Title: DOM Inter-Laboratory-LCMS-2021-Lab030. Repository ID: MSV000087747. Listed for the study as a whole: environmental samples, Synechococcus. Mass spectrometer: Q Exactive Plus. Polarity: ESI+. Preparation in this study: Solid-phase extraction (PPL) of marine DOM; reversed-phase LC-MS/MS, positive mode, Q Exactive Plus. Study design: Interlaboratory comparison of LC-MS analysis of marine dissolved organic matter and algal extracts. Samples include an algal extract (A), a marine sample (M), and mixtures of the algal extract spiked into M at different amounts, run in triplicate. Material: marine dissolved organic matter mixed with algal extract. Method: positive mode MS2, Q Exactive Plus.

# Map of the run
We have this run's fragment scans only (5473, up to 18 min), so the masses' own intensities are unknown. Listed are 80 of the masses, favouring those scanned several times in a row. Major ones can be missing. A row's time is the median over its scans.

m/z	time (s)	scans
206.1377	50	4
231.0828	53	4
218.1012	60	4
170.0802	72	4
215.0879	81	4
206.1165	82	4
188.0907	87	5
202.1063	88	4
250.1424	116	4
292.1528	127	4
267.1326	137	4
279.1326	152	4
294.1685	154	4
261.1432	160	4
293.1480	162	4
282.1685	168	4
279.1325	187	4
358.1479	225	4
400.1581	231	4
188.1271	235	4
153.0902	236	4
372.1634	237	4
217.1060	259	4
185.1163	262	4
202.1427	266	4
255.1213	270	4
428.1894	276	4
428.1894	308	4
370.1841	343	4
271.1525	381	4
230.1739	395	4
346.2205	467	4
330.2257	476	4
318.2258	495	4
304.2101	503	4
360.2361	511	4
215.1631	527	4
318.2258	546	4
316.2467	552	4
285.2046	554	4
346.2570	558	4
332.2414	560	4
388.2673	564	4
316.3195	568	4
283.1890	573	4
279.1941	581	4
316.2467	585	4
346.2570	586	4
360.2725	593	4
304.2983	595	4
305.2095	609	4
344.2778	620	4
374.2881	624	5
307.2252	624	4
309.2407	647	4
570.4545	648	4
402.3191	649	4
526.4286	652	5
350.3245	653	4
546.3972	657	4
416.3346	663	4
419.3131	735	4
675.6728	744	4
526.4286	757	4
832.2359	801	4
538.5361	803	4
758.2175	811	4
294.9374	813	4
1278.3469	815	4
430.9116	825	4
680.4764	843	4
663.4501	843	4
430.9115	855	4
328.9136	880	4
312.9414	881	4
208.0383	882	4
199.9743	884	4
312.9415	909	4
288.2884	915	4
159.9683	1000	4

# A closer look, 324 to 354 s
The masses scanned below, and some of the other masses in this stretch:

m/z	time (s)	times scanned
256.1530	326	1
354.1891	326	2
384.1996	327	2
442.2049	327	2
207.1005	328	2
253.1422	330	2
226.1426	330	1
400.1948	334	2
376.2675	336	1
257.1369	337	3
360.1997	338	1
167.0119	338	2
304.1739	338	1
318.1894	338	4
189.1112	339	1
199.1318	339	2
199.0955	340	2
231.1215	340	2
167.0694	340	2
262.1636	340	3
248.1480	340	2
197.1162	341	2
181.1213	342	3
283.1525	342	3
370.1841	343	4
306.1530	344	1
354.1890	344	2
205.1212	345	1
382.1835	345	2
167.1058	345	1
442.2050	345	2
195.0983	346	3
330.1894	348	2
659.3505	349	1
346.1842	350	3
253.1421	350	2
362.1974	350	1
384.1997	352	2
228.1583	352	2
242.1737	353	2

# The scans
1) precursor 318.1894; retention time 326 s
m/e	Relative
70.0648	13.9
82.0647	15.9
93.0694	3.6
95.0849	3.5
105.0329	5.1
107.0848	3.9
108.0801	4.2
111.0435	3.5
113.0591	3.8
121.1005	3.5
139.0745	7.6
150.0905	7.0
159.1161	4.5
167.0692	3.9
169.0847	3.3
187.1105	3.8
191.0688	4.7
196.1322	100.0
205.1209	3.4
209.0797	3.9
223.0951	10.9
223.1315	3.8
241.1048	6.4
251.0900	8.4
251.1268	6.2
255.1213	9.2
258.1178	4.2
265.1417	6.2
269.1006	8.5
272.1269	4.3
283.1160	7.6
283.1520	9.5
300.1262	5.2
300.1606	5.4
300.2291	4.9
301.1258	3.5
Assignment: Best ion formula, uncertain: C15H28NO6+. Estimated probability 0.82.
Annotated peaks: 105.0329 C7H5O+ | 139.0745 C8H11O2+ | 150.0905 C9H12NO+ | 159.1161 C12H15+ | 196.1322 C11H18NO2+ | 223.0951 C12H15O4+ | 241.1048 C12H17O5+ | 251.1268 C14H19O4+ | 255.1213 C13H19O5+ | 265.1417 C15H21O4+ (2 H2O + NH3 lost) | 283.1520 C15H23O5+ (H2O + NH3 lost)

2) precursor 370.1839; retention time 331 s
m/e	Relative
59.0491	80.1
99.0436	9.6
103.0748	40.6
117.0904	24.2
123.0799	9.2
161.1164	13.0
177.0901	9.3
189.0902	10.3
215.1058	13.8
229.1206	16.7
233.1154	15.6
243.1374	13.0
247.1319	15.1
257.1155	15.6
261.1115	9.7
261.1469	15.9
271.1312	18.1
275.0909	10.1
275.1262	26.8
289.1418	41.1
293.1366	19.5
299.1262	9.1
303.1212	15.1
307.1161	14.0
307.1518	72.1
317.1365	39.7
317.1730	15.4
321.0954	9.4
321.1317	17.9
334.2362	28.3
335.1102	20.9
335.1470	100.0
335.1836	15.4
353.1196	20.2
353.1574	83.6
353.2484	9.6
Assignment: C18H28NO7+; most likely C18H24O7 as [M+NH4]+. No structure assigned. Estimated probability 0.94.
Annotated peaks: 59.0491 C3H7O+ | 99.0436 C5H7O2+ | 103.0748 C5H11O2+ | 117.0904 C6H13O2+ | 123.0799 C8H11O+ | 161.1164 C8H17O3+ | 177.0901 C11H13O2+ | 189.0902 C12H13O2+ | 229.1206 C15H17O2+ | 233.1154 C14H17O3+ | 243.1374 C16H19O2+ | 247.1319 C15H19O3+ | 257.1155 C16H17O3+ | 261.1115 C15H17O4+ | 261.1469 C16H21O3+ | 271.1312 C17H19O3+ | 275.0909 C15H15O5+ | 275.1262 C16H19O4+ | 289.1418 C17H21O4+ | 293.1366 C16H21O5+ (C2H7NO2 lost) | 299.1262 C18H19O4+ | 303.1212 C17H19O5+ | 307.1161 C16H19O6+ | 307.1518 C17H23O5+ (CH5NO2 lost) | 317.1365 C18H21O5+ (2 H2O + NH3 lost) | 321.1317 C17H21O6+ | 335.1470 C18H23O6+ (H2O + NH3 lost) | 353.1574 C18H25O7+ (NH3 lost)

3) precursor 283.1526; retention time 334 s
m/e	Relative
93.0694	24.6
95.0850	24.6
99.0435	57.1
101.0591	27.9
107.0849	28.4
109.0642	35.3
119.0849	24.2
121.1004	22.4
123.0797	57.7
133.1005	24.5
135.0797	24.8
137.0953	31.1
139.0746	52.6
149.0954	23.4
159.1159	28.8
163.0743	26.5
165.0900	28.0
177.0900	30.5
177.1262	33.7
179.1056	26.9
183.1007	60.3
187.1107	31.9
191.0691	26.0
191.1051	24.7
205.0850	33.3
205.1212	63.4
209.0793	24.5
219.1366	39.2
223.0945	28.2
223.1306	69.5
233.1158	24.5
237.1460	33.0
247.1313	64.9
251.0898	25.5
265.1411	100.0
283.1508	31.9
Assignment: C15H23O5+; most likely C15H22O5 as [M+H]+. No structure assigned. Estimated probability 0.73.
Ranked candidates for C15H22O5 [M+H]+: artemisinin, CC1CCC2C(C)C(=O)OC3OC4(C)CCC1C32OO4 0.28 | CCC1C(=O)OC2OC3(C)CCC4CCCC1C42OO3 0.07 | CC1COC2OC3(C)CCC4C(C)C(=O)CC1C24OO3 0.06 | CC1CCC2CC(=O)OC3(C)OC4(C)CCC1C23OO4 0.06 | CC12CC3OC4CCC(=O)OC4CC3OC1CCCO2 0.05 | not listed 0.48
Annotated peaks: 93.0694 C7H9+ | 95.0850 C7H11+ | 99.0435 C5H7O2+ | 101.0591 C5H9O2+ | 107.0849 C8H11+ | 109.0642 C7H9O+ | 119.0849 C9H11+ | 121.1004 C9H13+ | 123.0797 C8H11O+ | 133.1005 C10H13+ | 135.0797 C9H11O+ | 137.0953 C9H13O+ | 139.0746 C8H11O2+ | 149.0954 C10H13O+ | 159.1159 C12H15+ | 163.0743 C10H11O2+ | 165.0900 C10H13O2+ | 177.0900 C11H13O2+ | 177.1262 C12H17O+ | 179.1056 C11H15O2+ | 183.1007 C10H15O3+ | 187.1107 C13H15O+ | 191.1051 C12H15O2+ (C3H8O3 lost) | 205.0850 C12H13O3+ | 205.1212 C13H17O2+ (C2H6O3 lost) | 209.0793 C11H13O4+ (C4H10O lost) | 219.1366 C14H19O2+ (CH2O2 + H2O lost) | 223.0945 C12H15O4+ (C3H8O lost) | 233.1158 C14H17O3+ | 247.1313 C15H19O3+ (2 H2O lost) | 265.1411 C15H21O4+ (H2O lost) | 283.1508 C15H23O5+ (precursor)

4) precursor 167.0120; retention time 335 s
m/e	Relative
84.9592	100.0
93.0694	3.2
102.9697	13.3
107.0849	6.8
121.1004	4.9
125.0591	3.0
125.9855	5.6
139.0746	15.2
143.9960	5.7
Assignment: Reads as calcium adduct ion (CaC5H7N2O2+). Estimated probability 0.54.

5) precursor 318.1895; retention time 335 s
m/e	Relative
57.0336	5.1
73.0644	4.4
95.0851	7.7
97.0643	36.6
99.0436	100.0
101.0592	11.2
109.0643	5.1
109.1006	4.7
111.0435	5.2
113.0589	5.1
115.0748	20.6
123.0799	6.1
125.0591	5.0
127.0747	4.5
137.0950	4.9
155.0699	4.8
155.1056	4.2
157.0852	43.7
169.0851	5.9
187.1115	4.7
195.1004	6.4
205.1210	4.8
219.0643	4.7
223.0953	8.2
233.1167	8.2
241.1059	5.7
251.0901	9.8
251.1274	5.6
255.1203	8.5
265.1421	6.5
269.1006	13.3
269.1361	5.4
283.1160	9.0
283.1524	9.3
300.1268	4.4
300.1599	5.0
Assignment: C15H28NO6+; most likely C15H24O6 as [M+NH4]+. No structure assigned. Estimated probability 0.87.
Annotated peaks: 57.0336 C3H5O+ | 73.0644 C4H9O+ | 95.0851 C7H11+ | 97.0643 C6H9O+ | 99.0436 C5H7O2+ | 101.0592 C5H9O2+ | 109.0643 C7H9O+ | 109.1006 C8H13+ | 111.0435 C6H7O2+ | 113.0589 C6H9O2+ | 115.0748 C6H11O2+ | 123.0799 C8H11O+ | 125.0591 C7H9O2+ | 127.0747 C7H11O2+ | 137.0950 C9H13O+ | 155.0699 C8H11O3+ | 155.1056 C9H15O2+ | 157.0852 C8H13O3+ | 169.0851 C9H13O3+ | 187.1115 C13H15O+ | 205.1210 C13H17O2+ | 223.0953 C12H15O4+ | 233.1167 C14H17O3+ | 241.1059 C12H17O5+ | 265.1421 C15H21O4+ (2 H2O + NH3 lost) | 269.1361 C14H21O5+ | 283.1524 C15H23O5+ (H2O + NH3 lost)

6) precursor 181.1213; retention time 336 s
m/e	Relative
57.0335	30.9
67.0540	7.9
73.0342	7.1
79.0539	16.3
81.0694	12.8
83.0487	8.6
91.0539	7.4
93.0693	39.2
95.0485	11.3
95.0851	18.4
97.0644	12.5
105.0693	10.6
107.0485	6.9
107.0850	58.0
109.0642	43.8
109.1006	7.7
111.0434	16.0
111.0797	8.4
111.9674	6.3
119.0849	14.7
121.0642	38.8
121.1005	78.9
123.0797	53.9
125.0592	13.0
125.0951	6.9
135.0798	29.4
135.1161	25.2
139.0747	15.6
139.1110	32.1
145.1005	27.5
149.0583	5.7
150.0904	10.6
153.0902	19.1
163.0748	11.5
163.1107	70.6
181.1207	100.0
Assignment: Ion formula C11H17O2+; adduct and structure open. Estimated probability 1.00.
Annotated peaks: 57.0335 C3H5O+ | 67.0540 C5H7+ | 79.0539 C6H7+ | 81.0694 C6H9+ | 83.0487 C5H7O+ (C6H10O lost) | 91.0539 C7H7+ (C4H10O2 lost) | 93.0693 C7H9+ (C4H8O2 lost) | 95.0485 C6H7O+ (C5H10O lost) | 95.0851 C7H11+ (C4H6O2 lost) | 97.0644 C6H9O+ (C5H8O lost) | 105.0693 C8H9+ (C3H8O2 lost) | 107.0485 C7H7O+ (C4H10O lost) | 107.0850 C8H11+ (C3H6O2 lost) | 109.0642 C7H9O+ (C4H8O lost) | 109.1006 C8H13+ (C3H4O2 lost) | 111.0434 C6H7O2+ (C5H10 lost) | 111.0797 C7H11O+ (C4H6O lost) | 119.0849 C9H11+ (C2H6O2 lost) | 121.0642 C8H9O+ (C3H8O lost) | 121.1005 C9H13+ (C2H4O2 lost) | 123.0797 C8H11O+ (C3H6O lost) | 125.0592 C7H9O2+ (C4H8 lost) | 125.0951 C8H13O+ (C3H4O lost) | 135.0798 C9H11O+ (C2H6O lost) | 135.1161 C10H15+ (CH2O2 lost) | 139.0747 C8H11O2+ (C3H6 lost) | 139.1110 C9H15O+ (C2H2O lost) | 145.1005 C11H13+ (2 H2O lost) | 153.0902 C9H13O2+ (C2H4 lost) | 163.1107 C11H15O+ (H2O lost) | 181.1207 C11H17O2+ (precursor)

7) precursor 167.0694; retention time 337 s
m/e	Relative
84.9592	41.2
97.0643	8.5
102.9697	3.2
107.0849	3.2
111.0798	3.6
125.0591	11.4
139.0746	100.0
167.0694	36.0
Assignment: Best ion formula, uncertain: C9H11O3+. Estimated probability 0.59.
Ranked candidates for C9H10O3 [M+H]+: 3,5-Dimethoxybenzaldehyde, COc1cc(C=O)cc(OC)c1 0.28 | not listed 0.72
Annotated peaks: 97.0643 C6H9O+ (C3H2O2 lost) | 125.0591 C7H9O2+ (C2H2O lost) | 139.0746 C8H11O2+ (CO lost) | 167.0694 C9H11O3+ (precursor)

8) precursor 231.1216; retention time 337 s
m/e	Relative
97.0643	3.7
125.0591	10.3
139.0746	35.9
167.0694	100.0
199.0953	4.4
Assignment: C11H19O5+; most likely C11H18O5 as [M+H]+. No structure assigned. Estimated probability 0.95.
Annotated peaks: 125.0591 C7H9O2+ | 139.0746 C8H11O2+ (C3H8O3 lost) | 167.0694 C9H11O3+ | 199.0953 C10H15O4+ (CH4O lost)

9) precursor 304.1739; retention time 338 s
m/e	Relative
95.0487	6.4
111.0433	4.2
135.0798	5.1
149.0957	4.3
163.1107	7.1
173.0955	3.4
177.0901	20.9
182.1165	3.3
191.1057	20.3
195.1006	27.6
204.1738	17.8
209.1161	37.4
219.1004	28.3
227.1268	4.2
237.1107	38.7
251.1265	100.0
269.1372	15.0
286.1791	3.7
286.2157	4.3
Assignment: Ion formula C14H26NO6+; adduct and structure open. Estimated probability 1.00.
Annotated peaks: 95.0487 C6H7O+ | 111.0433 C6H7O2+ | 135.0798 C9H11O+ | 149.0957 C10H13O+ | 163.1107 C11H15O+ | 177.0901 C11H13O2+ | 191.1057 C12H15O2+ | 195.1006 C11H15O3+ | 209.1161 C12H17O3+ | 219.1004 C13H15O3+ | 227.1268 C12H19O4+ (C2H7NO2 lost) | 237.1107 C13H17O4+ | 251.1265 C14H19O4+ (2 H2O + NH3 lost) | 269.1372 C14H21O5+ (H2O + NH3 lost)

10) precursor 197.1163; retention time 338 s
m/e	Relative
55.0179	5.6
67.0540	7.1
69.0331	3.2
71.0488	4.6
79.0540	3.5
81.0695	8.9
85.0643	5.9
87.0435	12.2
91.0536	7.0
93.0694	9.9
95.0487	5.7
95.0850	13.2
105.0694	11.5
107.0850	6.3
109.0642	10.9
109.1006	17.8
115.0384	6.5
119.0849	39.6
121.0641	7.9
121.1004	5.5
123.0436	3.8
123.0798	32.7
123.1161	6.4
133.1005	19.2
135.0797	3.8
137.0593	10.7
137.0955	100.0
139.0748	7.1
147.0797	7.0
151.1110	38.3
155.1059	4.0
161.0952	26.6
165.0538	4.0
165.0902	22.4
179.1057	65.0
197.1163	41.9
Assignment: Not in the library, but it fragments like Methyl jasmonate (CCC=CCC1C(=O)CCC1CC(=O)OC) offset by -28.0313 = -C2H4. That gives C11H16O3 ([M+H]+). The formula is firmer than the structure.
Annotated peaks: 55.0179 C3H3O+ | 67.0540 C5H7+ | 69.0331 C4H5O+ | 79.0540 C6H7+ | 81.0695 C6H9+ | 85.0643 C5H9O+ | 91.0536 C7H7+ | 93.0694 C7H9+ | 95.0487 C6H7O+ | 95.0850 C7H11+ | 105.0694 C8H9+ (C3H8O3 lost) | 107.0850 C8H11+ (C3H6O3 lost) | 109.0642 C7H9O+ (C4H8O2 lost) | 109.1006 C8H13+ (C3H4O3 lost) | 119.0849 C9H11+ (C2H6O3 lost) | 121.0641 C8H9O+ (C3H8O2 lost) | 121.1004 C9H13+ (C2H4O3 lost) | 123.0436 C7H7O2+ (C4H10O lost) | 123.0798 C8H11O+ (C3H6O2 lost) | 123.1161 C9H15+ (C2H2O3 lost) | 133.1005 C10H13+ (CH2O2 + H2O lost) | 137.0593 C8H9O2+ (C3H8O lost) | 137.0955 C9H13O+ (C2H4O2 lost) | 147.0797 C10H11O+ | 151.1110 C10H15O+ (CH2O2 lost) | 161.0952 C11H13O+ (2 H2O lost) | 165.0902 C10H13O2+ (CH4O lost) | 179.1057 C11H15O2+ (H2O lost) | 197.1163 C11H17O3+ (precursor)

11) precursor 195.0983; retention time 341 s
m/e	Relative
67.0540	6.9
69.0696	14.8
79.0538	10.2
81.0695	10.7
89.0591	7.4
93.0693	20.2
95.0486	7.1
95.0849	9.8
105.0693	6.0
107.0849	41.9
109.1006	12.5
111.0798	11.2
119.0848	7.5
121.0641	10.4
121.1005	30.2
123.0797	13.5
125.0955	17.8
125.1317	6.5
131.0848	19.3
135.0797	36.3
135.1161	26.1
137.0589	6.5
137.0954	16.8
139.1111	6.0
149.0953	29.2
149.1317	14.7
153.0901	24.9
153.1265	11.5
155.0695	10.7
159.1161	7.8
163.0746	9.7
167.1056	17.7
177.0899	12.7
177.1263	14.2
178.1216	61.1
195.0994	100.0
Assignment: C9H16NaO3+; most likely C9H16O3 as [M+Na]+. No structure assigned. This ion alone may not settle the call. Estimated probability 0.88.
Annotated peaks: 67.0540 C5H7+ | 69.0696 C5H9+ | 79.0538 C6H7+ | 81.0695 C6H9+ | 89.0591 C4H9O2+ | 93.0693 C7H9+ | 95.0486 C6H7O+ | 95.0849 C7H11+ | 105.0693 C8H9+ | 107.0849 C8H11+ | 109.1006 C8H13+ (CH3NaO3 lost) | 111.0798 C7H11O+ (C2H5NaO2 lost) | 119.0848 C9H11+ | 121.0641 C8H9O+ | 121.1005 C9H13+ | 123.0797 C8H11O+ | 125.0955 C8H13O+ (CH3NaO2 lost) | 135.0797 C9H11O+ | 137.0954 C9H13O+ | 153.0901 C9H13O2+ | 195.0994 C9H16NaO3+ (precursor)

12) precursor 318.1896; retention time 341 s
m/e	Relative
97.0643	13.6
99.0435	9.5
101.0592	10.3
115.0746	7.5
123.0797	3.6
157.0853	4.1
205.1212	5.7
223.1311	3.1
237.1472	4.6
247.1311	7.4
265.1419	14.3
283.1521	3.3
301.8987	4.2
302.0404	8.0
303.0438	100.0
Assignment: Ion formula C15H28NO6+; adduct and structure open. This scan alone may not settle the call.

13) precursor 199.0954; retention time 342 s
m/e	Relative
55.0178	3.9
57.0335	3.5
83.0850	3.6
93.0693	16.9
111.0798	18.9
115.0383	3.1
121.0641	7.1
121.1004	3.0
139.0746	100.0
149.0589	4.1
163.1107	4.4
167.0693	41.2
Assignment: C10H15O4+; most likely C10H14O4 as [M+H]+. No structure assigned. Estimated probability 0.89.
Annotated peaks: 93.0693 C7H9+ | 111.0798 C7H11O+ (C3H4O3 lost) | 121.0641 C8H9O+ (C2H6O3 lost) | 139.0746 C8H11O2+ (C2H4O2 lost) | 149.0589 C9H9O2+ | 167.0693 C9H11O3+ (CH4O lost)

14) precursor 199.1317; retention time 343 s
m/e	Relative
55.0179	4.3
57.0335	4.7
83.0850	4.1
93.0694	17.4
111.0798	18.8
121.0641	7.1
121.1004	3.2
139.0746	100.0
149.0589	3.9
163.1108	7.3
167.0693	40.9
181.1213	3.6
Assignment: C11H19O3+; most likely C11H18O3 as [M+H]+. No structure assigned. Estimated probability 0.78.
Annotated peaks: 55.0179 C3H3O+ | 57.0335 C3H5O+ | 83.0850 C6H11+ | 93.0694 C7H9+ | 111.0798 C7H11O+ (C4H8O2 lost) | 121.0641 C8H9O+ | 139.0746 C8H11O2+ (C3H8O lost) | 163.1108 C11H15O+ (2 H2O lost)

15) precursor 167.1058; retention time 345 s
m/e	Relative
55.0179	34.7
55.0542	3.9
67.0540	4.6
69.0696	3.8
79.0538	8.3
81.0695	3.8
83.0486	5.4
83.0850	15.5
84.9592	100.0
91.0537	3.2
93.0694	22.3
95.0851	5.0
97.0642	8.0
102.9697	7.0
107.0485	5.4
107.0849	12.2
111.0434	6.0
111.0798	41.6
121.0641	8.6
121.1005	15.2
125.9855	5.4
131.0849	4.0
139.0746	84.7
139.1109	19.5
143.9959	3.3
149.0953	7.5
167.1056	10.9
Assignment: Ion formula C10H15O2+; adduct and structure open. This scan alone may not settle the call. Estimated probability 0.97.
Annotated peaks: 55.0179 C3H3O+ | 67.0540 C5H7+ | 79.0538 C6H7+ (C4H8O2 lost) | 83.0486 C5H7O+ (C5H8O lost) | 83.0850 C6H11+ (C4H4O2 lost) | 93.0694 C7H9+ (C3H6O2 lost) | 95.0851 C7H11+ (C3H4O2 lost) | 97.0642 C6H9O+ (C4H6O lost) | 107.0485 C7H7O+ (C3H8O lost) | 107.0849 C8H11+ (C2H4O2 lost) | 111.0434 C6H7O2+ (C4H8 lost) | 111.0798 C7H11O+ (C3H4O lost) | 121.0641 C8H9O+ (C2H6O lost) | 121.1005 C9H13+ (CH2O2 lost) | 131.0849 C10H11+ (2 H2O lost) | 139.0746 C8H11O2+ (C2H4 lost) | 139.1109 C9H15O+ (CO lost) | 149.0953 C10H13O+ (H2O lost) | 167.1056 C10H15O2+ (precursor)

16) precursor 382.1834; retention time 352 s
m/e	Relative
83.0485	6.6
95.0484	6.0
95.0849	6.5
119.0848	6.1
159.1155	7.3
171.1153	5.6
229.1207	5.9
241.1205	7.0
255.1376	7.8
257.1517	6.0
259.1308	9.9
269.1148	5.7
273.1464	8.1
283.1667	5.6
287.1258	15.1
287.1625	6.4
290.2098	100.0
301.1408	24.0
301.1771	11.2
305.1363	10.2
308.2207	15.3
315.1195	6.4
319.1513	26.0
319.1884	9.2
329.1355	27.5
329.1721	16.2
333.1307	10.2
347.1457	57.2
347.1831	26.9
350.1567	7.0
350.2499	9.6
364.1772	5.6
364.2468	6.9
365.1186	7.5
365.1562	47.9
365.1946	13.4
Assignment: Ion formula C19H28NO7+; adduct and structure open.

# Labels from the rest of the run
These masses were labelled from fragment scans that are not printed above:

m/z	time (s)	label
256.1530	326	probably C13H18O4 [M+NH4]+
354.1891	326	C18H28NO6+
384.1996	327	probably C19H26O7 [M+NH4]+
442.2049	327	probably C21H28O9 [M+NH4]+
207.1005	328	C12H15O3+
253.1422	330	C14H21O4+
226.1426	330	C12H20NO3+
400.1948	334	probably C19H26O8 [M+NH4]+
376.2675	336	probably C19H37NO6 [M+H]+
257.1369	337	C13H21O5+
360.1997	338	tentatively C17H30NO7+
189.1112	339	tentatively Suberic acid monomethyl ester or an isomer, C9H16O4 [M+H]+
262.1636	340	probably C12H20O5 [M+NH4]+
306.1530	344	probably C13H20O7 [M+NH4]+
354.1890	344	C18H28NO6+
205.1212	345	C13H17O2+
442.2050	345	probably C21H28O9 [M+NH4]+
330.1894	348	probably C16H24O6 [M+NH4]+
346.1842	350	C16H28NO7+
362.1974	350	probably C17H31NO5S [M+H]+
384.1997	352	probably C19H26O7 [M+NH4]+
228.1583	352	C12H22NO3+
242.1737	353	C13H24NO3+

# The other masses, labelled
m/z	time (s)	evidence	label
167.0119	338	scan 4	probably a calcium adduct ion
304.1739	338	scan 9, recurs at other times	C14H26NO6+ (perhaps background, or a peak's tail)
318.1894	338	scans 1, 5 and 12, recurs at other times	probably C15H24O6 [M+NH4]+ (perhaps background, or a peak's tail)
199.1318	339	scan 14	probably C11H18O3 [M+H]+
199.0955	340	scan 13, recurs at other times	probably C10H14O4 [M+H]+ (perhaps background, or a peak's tail)
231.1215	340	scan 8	probably C11H18O5 [M+H]+
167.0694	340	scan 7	tentatively C9H11O3+
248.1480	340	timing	probably [M+NH4]+ of the molecule that gives 231.1215 (C11H18O5)
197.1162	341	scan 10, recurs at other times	probably C11H16O3 [M+H]+ (perhaps background, or a peak's tail)
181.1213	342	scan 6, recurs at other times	C11H17O2+ (perhaps background, or a peak's tail)
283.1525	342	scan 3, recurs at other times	probably C15H22O5 [M+H]+ (perhaps background, or a peak's tail)
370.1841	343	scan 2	probably C18H24O7 [M+NH4]+
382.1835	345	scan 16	probably C19H28NO7+
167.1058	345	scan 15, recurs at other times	probably C10H15O2+ (perhaps background, or a peak's tail)
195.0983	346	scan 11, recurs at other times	probably C9H16O3 [M+Na]+ (perhaps background, or a peak's tail)
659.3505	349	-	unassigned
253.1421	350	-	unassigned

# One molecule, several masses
- At 340 s, 2 masses probably come from one molecule, C11H18O5: 231.1215 [M+H]+ and 248.1480 [M+NH4]+.